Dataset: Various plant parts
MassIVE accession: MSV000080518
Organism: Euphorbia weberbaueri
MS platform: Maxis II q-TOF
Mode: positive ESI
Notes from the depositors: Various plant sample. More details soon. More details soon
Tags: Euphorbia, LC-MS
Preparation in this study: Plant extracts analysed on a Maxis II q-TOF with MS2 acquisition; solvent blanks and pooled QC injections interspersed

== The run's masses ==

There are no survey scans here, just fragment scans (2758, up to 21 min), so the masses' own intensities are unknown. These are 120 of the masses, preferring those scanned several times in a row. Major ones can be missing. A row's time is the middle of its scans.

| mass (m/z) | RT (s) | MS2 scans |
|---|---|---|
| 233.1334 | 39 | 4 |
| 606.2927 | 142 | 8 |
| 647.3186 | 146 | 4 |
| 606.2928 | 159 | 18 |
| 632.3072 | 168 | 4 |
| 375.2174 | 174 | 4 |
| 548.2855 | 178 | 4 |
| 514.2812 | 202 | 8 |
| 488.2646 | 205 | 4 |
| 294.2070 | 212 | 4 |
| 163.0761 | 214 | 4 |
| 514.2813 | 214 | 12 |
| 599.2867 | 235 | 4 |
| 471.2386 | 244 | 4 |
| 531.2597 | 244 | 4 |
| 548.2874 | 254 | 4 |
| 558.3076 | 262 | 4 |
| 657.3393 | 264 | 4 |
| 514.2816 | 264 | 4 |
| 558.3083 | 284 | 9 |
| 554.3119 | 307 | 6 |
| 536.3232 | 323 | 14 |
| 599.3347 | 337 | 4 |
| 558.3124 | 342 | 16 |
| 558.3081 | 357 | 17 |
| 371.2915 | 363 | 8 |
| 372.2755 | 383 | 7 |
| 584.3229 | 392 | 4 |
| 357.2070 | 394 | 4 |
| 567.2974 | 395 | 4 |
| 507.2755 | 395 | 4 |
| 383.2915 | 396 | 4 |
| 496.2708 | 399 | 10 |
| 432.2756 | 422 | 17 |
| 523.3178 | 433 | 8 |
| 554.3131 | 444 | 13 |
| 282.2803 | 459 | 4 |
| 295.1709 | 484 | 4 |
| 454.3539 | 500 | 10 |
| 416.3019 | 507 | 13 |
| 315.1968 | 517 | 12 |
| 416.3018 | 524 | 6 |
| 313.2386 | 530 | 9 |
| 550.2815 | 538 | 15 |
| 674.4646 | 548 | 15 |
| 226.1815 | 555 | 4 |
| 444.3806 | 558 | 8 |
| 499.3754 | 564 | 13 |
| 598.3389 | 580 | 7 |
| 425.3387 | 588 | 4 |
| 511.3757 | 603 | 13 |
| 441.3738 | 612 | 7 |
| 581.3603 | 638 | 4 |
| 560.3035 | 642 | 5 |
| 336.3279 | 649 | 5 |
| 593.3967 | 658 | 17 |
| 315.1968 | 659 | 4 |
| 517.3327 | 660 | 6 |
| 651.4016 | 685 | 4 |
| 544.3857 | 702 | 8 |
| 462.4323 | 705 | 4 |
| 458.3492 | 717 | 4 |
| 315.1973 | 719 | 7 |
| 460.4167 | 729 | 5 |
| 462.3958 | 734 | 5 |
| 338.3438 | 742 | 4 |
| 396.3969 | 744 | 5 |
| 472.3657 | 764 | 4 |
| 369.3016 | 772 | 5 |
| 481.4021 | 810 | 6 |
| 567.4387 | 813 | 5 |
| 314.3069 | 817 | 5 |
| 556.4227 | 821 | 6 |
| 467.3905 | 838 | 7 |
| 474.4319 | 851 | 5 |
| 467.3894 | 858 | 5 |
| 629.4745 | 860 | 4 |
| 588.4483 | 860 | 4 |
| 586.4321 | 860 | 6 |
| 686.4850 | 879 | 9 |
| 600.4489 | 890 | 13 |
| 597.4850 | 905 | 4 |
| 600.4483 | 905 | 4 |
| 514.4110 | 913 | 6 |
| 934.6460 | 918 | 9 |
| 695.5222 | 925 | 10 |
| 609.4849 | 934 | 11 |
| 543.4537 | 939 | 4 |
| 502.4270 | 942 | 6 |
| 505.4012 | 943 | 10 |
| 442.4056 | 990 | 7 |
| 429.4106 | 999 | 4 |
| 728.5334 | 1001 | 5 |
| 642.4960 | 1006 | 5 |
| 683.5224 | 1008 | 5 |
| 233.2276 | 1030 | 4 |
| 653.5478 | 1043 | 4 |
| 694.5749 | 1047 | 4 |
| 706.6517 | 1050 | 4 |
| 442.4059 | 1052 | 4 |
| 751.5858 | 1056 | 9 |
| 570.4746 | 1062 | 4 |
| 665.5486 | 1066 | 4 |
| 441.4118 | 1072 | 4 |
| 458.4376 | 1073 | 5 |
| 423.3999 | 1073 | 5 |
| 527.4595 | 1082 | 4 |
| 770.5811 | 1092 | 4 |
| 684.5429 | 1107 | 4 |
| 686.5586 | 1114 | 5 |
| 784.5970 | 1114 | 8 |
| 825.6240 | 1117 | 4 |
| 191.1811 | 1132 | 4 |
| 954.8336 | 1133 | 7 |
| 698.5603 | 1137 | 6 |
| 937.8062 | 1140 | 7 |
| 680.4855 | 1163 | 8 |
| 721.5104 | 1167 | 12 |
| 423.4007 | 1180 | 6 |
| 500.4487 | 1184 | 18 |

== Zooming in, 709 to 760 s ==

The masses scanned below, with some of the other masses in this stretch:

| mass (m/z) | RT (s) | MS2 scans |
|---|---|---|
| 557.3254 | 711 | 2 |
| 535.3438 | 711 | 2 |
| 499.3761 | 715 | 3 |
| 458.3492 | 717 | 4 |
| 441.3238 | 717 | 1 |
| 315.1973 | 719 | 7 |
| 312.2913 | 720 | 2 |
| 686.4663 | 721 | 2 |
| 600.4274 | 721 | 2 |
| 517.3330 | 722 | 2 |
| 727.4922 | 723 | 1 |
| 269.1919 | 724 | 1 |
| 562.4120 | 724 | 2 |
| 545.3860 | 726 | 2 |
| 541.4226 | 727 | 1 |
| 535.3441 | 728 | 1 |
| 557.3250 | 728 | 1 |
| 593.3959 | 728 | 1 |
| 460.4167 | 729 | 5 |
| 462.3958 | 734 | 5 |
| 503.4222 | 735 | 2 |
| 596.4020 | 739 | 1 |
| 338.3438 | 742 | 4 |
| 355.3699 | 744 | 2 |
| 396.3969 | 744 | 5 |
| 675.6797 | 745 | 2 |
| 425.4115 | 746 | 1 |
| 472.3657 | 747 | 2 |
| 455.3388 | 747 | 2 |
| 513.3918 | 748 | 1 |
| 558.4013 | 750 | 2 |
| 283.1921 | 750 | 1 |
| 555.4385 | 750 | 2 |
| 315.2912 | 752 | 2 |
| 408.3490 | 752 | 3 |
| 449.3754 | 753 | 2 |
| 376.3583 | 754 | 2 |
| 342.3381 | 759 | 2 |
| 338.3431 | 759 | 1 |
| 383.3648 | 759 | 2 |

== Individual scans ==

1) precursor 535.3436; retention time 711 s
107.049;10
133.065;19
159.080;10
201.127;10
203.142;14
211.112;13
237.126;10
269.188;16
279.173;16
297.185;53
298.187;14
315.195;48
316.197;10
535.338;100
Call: Candidate ion formulas, none certain: C26H51N2O7S+, score 0.11.

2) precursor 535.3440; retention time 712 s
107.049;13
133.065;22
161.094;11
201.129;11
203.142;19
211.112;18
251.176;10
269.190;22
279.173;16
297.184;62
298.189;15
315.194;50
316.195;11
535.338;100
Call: Candidate ion formulas, none certain: C34H47O5+, score 0.31.

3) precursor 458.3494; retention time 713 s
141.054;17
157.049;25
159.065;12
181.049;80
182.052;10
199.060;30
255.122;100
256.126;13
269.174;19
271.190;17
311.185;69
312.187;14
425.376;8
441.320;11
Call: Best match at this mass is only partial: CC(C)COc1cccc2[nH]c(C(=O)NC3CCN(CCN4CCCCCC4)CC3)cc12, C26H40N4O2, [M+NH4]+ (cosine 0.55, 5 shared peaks). Neutral losses: NH3 to 441.320.

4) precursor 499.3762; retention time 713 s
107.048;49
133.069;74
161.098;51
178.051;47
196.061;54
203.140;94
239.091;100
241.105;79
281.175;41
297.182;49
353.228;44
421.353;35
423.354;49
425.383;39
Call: Tentative composition C32H51O4+. This scan alone may not settle the call. Some main peaks are unassigned, so the spectrum may be mixed.

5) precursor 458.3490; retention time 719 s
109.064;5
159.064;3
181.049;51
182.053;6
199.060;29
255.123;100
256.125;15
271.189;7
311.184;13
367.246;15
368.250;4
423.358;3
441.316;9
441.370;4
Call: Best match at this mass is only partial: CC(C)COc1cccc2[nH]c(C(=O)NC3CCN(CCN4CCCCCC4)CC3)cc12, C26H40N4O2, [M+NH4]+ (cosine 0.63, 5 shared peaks).

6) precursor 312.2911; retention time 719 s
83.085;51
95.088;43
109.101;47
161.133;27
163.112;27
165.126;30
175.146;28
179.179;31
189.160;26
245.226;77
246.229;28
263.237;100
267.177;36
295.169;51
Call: Tentative composition C19H38NO2+. Some main peaks are unassigned, so the spectrum may be mixed.

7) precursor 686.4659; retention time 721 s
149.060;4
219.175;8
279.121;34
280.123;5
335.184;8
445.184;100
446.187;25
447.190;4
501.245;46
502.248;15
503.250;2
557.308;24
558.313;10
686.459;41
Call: Likely formula C40H60O8 ([M+NH4]+, ion C40H64NO8+). Estimated probability 0.94.
Chance of each structure for C40H60O8 [M+NH4]+: CC(C)(C)c1cc(CCC(=O)OCC2(COC(=O)CCc3cc(C(C)(C)C)c(O)c(C(C)(C)C)c3)COCOC2)cc(C(C)(C)C)c1O (in silico) (15%) | CC(COC=O)(COC(=O)CCc1cc(C(C)(C)C)c(O)c(C(C)(C)C)c1)COC(=O)CCc1cc(C(C)(C)C)c(O)c(C(C)(C)C)c1 (11%) | other (74%)
Peak formulas, by exact mass: 149.060: C9H9O2+ | 219.175: C15H23O+ | 279.121: C15H19O5+ | 335.184: C19H27O5+ | 445.184: C24H29O8+ | 501.245: C28H37O8+ | 557.308: C32H45O8+ | 686.459: precursor

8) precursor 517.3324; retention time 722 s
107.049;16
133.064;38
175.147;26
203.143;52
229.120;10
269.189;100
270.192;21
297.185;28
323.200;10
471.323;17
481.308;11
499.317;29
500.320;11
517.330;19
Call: Candidate ion formulas, none certain: C26H49N2O6S+, score 0.14. Neutral losses: H2O to 499.317, 2 H2O to 481.308, CH2O2 to 471.323.

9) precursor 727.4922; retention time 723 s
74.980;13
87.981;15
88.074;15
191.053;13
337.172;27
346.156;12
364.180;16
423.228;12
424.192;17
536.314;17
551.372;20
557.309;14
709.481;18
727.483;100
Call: Tentative composition C42H67N2O8+. This ion alone may not settle the call. Estimated probability 0.70.
Peak formulas, by exact mass: 88.074: C4H10NO+ | 191.053: C7H11O6+ | 346.156: C26H20N+ | 423.228: C25H31N2O4+ | 424.192: C21H30NO8+ | 557.309: C32H45O8+ | 709.481: C42H65N2O7+ | 727.483: precursor

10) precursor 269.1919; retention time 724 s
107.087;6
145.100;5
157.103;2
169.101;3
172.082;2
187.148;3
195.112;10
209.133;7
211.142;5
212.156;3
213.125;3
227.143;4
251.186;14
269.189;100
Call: Neutral losses: C3H6 to 227.143. Small ions: 107.087 C8H11+.

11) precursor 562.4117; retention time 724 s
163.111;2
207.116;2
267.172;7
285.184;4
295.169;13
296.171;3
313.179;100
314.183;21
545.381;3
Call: Tentative composition C33H56NO6+. Some main peaks are unassigned, so the spectrum may be mixed.

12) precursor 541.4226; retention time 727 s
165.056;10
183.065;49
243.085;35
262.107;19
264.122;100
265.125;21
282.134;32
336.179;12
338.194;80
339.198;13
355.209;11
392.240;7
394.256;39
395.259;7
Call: Tentative composition C30H57N2O6+. This ion alone may not settle the call. Estimated probability 0.60.
Peak formulas, by exact mass: 165.056: C9H9O3+ | 183.065: C9H11O4+ | 243.085: C11H15O6+ | 262.107: C14H16NO4+ | 264.122: C14H18NO4+ | 282.134: C14H20NO5+ | 355.209: C19H31O6+

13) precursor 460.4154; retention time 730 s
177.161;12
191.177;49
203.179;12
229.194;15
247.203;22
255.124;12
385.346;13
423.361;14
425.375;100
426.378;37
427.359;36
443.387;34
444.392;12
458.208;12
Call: Likely formula C30H50O2 ([M+NH4]+, ion C30H54NO2+). Estimated probability 0.97.
Peak formulas, by exact mass: 191.177: C14H23+ | 203.179: C15H23+ | 229.194: C17H25+ | 247.203: C17H27O+ | 385.346: C27H45O+ | 425.375: C30H49O+ | 443.387: C30H51O2+

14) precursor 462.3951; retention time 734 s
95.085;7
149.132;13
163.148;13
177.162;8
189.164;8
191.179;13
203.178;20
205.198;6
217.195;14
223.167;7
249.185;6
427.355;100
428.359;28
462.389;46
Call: Likely formula C29H48O3 ([M+NH4]+, ion C29H52NO3+). Estimated probability 0.83.
Peak formulas, by exact mass: 95.085: C7H11+ | 149.132: C11H17+ | 163.148: C12H19+ | 177.162: C13H21+ | 189.164: C14H21+ | 191.179: C14H23+ | 203.178: C15H23+ | 217.195: C16H25+ | 223.167: C14H23O2+ | 249.185: C16H25O2+ | 427.355: C29H47O2+ | 462.389: precursor

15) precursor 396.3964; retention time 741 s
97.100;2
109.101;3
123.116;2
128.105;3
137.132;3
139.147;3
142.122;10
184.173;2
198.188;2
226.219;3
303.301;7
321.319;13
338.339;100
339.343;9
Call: Tentative composition C24H50N3O+. This ion alone may not settle the call. Estimated probability 0.76.
Peak formulas, by exact mass: 142.122: C8H16NO+ | 303.301: C22H39+ | 338.339: C22H44NO+

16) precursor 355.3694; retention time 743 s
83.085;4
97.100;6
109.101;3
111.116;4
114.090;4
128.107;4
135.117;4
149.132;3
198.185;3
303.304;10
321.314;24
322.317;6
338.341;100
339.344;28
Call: Tentative composition C22H47N2O+. Estimated probability 0.81.
Peak formulas, by exact mass: 83.085: C6H11+ | 97.100: C7H13+ | 111.116: C8H15+ | 338.341: C22H44NO+

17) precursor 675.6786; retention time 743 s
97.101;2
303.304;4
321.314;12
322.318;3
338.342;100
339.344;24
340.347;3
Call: The ion is C44H87N2O2+. Estimated probability 0.99. Likely class: Fatty Acyls.
Peak formulas, by exact mass: 303.304: C22H39+ | 321.314: C22H41O+ | 338.342: C22H44NO+

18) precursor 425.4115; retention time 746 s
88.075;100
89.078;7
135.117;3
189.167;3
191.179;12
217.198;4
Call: Candidate ion formulas, none certain: C26H53N2O2+, score 0.50. Top candidate: [M+H]+ of C26H52N2O2. Assuming C26H53N2O2+: fragment formulas: 191.179 C14H23+, 88.075 C4H10NO+.

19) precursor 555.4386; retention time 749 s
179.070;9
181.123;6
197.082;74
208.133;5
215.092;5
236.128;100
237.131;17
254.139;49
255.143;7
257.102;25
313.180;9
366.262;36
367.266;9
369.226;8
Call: Tentative composition C36H59O4+. This scan alone may not settle the call. Some main peaks are unassigned, so the spectrum may be mixed.

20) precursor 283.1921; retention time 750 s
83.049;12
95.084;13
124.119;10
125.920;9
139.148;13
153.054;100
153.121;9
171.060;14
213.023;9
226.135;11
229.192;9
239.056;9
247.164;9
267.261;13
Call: Candidate ion formulas, none certain: C16H27O4+, score 0.12. Small ions: 139.148 C10H19+.

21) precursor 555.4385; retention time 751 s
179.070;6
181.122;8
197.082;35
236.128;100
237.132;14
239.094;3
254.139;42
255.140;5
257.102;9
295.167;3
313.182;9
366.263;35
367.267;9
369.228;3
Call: Tentative composition C36H59O4+. This scan alone may not settle the call. Some main peaks are unassigned, so the spectrum may be mixed.

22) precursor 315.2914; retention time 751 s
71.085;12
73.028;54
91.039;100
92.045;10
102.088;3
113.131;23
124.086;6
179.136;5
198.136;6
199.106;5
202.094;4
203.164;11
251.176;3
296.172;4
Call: Likely formula C19H38O3 ([M+H]+, ion C19H39O3+). This scan alone may not settle the call. Estimated probability 0.83.
Peak formulas, by exact mass: 71.085: C5H11+ | 73.028: C3H5O2+ | 91.039: C3H7O3+ | 113.131: C8H17+ | 203.164: C11H23O3+

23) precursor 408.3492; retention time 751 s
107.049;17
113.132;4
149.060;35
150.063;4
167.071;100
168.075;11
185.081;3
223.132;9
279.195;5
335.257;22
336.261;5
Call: [M+NH4]+ of C25H42O3; probably Octyl-3,5-di-tert-butyl-4-hydroxyhydrocinnamate, CCCCCCCCOC(=O)CCc1cc(C(C)(C)C)c(O)c(C(C)(C)C)c1 or a near isomer. Estimated probability 0.80.
Chance of each structure for C25H42O3 [M+NH4]+: Octyl-3,5-di-tert-butyl-4-hydroxyhydrocinnamate, CCCCCCCCOC(=O)CCc1cc(C(C)(C)C)c(O)c(C(C)(C)C)c1 (31%) | 2-ethylhexyl 3-(3,5-ditert-butyl-4-hydroxyphenyl)propanoate, CCCCC(CC)COC(=O)CCc1cc(C(C)(C)C)c(O)c(C(C)(C)C)c1 (9%) | CC(C)CCCCCOC(=O)CCc1cc(C(C)(C)C)c(O)c(C(C)(C)C)c1 (3%) | other (57%)
Peak formulas, by exact mass: 107.049: C7H7O+ | 113.132: C8H17+ | 149.060: C9H9O2+ | 167.071: C9H11O3+ | 223.132: C13H19O3+ | 279.195: C17H27O3+ | 335.257: C21H35O3+

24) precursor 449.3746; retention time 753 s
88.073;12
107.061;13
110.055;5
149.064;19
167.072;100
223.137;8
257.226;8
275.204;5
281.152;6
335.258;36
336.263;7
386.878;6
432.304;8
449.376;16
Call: The ion is C27H49N2O3+. This ion alone may not settle the call. Estimated probability 0.96.
Peak formulas, by exact mass: 107.061: C6H7N2+ | 167.072: C9H11O3+ | 257.226: C19H29+ | 335.258: C21H35O3+ | 449.376: precursor

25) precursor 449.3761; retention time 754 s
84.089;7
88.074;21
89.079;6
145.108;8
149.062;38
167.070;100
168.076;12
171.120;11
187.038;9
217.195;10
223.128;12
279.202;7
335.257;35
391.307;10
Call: Tentative composition C27H49N2O3+. This ion alone may not settle the call. Estimated probability 0.79.
Peak formulas, by exact mass: 88.074: C4H10NO+ | 167.070: C9H11O3+ | 217.195: C16H25+ | 335.257: C21H35O3+

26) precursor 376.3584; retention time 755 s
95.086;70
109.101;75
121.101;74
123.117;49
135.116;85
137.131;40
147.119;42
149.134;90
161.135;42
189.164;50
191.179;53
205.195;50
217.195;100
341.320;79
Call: Likely formula C25H42O ([M+NH4]+, ion C25H46NO+). Estimated probability 0.87.
Peak formulas, by exact mass: 95.086: C7H11+ | 109.101: C8H13+ | 121.101: C9H13+ | 123.117: C9H15+ | 135.116: C10H15+ | 137.131: C10H17+ | 149.134: C11H17+ | 189.164: C14H21+ | 191.179: C14H23+ | 205.195: C15H25+ | 217.195: C16H25+ | 341.320: C25H41+

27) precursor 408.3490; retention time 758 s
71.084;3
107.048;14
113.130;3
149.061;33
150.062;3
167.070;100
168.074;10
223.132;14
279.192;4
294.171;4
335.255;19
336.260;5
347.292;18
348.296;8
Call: [M+NH4]+ of C25H42O3; probably Octyl-3,5-di-tert-butyl-4-hydroxyhydrocinnamate, CCCCCCCCOC(=O)CCc1cc(C(C)(C)C)c(O)c(C(C)(C)C)c1 or a near isomer. This scan alone may not settle the call. Estimated probability 0.70.
Chance of each structure for C25H42O3 [M+NH4]+: Octyl-3,5-di-tert-butyl-4-hydroxyhydrocinnamate, CCCCCCCCOC(=O)CCc1cc(C(C)(C)C)c(O)c(C(C)(C)C)c1 (34%) | 2-ethylhexyl 3-(3,5-ditert-butyl-4-hydroxyphenyl)propanoate, CCCCC(CC)COC(=O)CCc1cc(C(C)(C)C)c(O)c(C(C)(C)C)c1 (8%) | CC(C)CCCCCOC(=O)CCc1cc(C(C)(C)C)c(O)c(C(C)(C)C)c1 (3%) | other (55%)
Peak formulas, by exact mass: 107.048: C7H7O+ | 149.061: C9H9O2+ | 167.070: C9H11O3+ | 223.132: C13H19O3+ | 279.192: C17H27O3+ | 335.255: C21H35O3+ | 347.292: C23H39O2+

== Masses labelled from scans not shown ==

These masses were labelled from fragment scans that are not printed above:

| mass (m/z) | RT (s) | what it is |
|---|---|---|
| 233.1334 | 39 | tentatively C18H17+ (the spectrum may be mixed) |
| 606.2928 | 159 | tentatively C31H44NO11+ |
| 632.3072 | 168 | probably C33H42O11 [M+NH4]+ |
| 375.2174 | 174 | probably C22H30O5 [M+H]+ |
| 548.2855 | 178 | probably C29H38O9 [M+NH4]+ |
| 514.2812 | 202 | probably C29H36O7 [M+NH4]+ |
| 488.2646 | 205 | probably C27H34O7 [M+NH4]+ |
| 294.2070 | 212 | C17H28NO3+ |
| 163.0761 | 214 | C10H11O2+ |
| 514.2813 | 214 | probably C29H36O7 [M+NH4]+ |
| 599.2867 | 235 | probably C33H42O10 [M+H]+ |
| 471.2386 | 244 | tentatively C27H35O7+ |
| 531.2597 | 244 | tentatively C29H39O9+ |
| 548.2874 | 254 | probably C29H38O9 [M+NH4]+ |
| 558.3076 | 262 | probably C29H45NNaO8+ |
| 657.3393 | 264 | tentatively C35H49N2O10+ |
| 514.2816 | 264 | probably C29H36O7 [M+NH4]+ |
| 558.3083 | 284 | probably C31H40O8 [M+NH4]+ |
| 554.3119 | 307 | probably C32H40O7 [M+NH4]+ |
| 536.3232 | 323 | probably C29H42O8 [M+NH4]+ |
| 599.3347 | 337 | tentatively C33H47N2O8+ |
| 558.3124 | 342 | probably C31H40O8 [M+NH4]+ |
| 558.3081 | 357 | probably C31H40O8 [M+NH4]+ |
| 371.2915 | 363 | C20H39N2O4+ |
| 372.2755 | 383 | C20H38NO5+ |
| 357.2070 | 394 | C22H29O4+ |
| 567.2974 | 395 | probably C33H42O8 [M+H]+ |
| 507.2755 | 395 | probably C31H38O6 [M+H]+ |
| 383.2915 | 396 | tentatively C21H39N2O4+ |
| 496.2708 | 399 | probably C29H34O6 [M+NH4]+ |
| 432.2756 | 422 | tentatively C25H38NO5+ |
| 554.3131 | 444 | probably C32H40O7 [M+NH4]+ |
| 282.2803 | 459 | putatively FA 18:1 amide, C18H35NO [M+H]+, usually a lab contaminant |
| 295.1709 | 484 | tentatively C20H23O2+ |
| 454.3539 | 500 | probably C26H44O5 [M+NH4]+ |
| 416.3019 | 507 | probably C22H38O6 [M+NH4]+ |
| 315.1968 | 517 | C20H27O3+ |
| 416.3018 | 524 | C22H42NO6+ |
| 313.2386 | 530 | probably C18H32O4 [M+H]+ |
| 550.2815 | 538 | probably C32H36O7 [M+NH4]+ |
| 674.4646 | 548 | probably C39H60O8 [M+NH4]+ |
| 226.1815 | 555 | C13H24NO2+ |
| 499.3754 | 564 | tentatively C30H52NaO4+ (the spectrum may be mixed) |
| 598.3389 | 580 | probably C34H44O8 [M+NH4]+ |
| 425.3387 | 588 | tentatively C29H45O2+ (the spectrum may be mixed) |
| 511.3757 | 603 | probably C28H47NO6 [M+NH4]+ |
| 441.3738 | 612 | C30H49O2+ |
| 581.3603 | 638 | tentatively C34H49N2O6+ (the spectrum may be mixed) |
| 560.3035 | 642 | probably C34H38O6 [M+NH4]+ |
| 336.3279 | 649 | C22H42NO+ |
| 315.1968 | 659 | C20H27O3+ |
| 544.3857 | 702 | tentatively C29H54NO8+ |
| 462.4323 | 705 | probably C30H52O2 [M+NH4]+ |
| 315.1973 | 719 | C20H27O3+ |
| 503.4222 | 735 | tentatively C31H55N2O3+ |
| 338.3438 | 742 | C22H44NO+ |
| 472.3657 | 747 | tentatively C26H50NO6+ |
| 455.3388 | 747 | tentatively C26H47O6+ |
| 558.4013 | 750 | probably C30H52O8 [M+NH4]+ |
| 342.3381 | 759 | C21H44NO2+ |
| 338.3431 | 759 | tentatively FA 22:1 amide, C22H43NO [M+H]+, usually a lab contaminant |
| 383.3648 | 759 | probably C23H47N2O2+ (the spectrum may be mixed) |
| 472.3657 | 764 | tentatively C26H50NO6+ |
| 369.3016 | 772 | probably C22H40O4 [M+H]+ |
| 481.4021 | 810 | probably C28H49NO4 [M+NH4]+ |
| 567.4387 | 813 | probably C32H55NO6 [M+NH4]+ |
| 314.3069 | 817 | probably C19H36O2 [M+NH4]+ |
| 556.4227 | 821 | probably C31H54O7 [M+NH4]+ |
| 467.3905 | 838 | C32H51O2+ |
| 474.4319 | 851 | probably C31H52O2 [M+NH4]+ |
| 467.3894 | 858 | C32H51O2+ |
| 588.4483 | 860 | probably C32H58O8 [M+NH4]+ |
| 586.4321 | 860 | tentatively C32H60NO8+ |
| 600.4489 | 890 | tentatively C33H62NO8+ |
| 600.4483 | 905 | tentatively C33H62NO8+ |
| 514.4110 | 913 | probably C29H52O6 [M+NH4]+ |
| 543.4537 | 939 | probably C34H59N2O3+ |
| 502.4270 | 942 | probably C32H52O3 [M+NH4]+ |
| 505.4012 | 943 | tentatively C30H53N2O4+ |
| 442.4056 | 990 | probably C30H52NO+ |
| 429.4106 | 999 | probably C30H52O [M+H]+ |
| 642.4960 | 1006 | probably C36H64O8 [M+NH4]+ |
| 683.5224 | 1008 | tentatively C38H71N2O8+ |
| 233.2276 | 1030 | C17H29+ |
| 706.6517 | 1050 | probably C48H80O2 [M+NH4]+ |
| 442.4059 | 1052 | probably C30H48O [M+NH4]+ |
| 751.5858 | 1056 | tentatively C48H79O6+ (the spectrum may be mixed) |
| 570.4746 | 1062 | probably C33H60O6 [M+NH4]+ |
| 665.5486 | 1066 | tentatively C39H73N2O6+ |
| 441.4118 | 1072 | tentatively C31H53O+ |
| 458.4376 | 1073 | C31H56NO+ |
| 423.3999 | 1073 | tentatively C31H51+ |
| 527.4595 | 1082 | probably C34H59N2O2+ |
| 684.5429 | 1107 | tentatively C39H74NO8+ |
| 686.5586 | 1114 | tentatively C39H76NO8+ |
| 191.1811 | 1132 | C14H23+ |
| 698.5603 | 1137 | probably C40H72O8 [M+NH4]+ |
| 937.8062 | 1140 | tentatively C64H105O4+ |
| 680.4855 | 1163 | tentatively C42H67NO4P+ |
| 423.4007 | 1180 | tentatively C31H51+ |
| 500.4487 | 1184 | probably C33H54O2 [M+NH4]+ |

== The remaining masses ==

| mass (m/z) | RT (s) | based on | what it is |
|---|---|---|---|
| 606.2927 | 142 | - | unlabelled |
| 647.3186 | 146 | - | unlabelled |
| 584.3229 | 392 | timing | probably [M+NH4]+ of the molecule that gives 567.2974 (C33H42O8) |
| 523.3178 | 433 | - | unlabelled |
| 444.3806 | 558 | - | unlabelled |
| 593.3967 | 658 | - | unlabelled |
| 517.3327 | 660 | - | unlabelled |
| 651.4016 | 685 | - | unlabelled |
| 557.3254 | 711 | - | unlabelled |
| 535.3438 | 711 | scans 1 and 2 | unlabelled |
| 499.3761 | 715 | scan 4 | tentatively C32H51O4+ (the spectrum may be mixed) |
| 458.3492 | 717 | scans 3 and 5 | unlabelled |
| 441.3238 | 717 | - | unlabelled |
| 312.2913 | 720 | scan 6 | tentatively C19H38NO2+ (the spectrum may be mixed) |
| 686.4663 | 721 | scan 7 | probably C40H60O8 [M+NH4]+ |
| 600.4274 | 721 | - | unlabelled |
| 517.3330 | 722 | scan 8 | unlabelled |
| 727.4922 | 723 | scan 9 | tentatively C42H67N2O8+ |
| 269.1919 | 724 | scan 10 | unlabelled |
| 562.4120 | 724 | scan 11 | tentatively C33H56NO6+ (the spectrum may be mixed) |
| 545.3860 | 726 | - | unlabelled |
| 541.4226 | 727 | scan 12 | tentatively C30H57N2O6+ |
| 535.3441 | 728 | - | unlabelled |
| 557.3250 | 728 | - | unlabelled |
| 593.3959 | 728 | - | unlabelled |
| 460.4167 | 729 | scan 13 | probably C30H50O2 [M+NH4]+ |
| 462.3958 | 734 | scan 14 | probably C29H48O3 [M+NH4]+ |
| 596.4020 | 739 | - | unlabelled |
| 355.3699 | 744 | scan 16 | tentatively C22H47N2O+ |
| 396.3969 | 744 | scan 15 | tentatively C24H50N3O+ |
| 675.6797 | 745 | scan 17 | C44H87N2O2+ |
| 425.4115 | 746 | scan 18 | unlabelled |
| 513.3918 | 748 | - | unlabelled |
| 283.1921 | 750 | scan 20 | unlabelled |
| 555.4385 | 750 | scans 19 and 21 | tentatively C36H59O4+ (the spectrum may be mixed) |
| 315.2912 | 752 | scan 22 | probably C19H38O3 [M+H]+ |
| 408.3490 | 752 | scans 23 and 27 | likely Octyl-3,5-di-tert-butyl-4-hydroxyhydrocinnamate or an isomer, C25H42O3 [M+NH4]+, usually a lab contaminant |
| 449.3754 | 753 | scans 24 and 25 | probably C27H49N2O3+ |
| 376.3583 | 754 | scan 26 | probably C25H42O [M+NH4]+ |
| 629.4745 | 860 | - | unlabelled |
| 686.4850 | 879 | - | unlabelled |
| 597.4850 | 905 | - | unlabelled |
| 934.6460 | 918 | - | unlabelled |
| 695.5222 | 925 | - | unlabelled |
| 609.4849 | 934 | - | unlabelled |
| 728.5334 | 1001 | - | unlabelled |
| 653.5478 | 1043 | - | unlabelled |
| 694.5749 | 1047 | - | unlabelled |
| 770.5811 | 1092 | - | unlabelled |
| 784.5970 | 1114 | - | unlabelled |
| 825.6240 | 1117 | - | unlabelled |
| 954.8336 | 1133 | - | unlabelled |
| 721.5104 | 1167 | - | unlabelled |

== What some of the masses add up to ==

- At 395 s, 2 masses probably come from one molecule, C33H42O8: 567.2974 [M+H]+ and 584.3229 [M+NH4]+.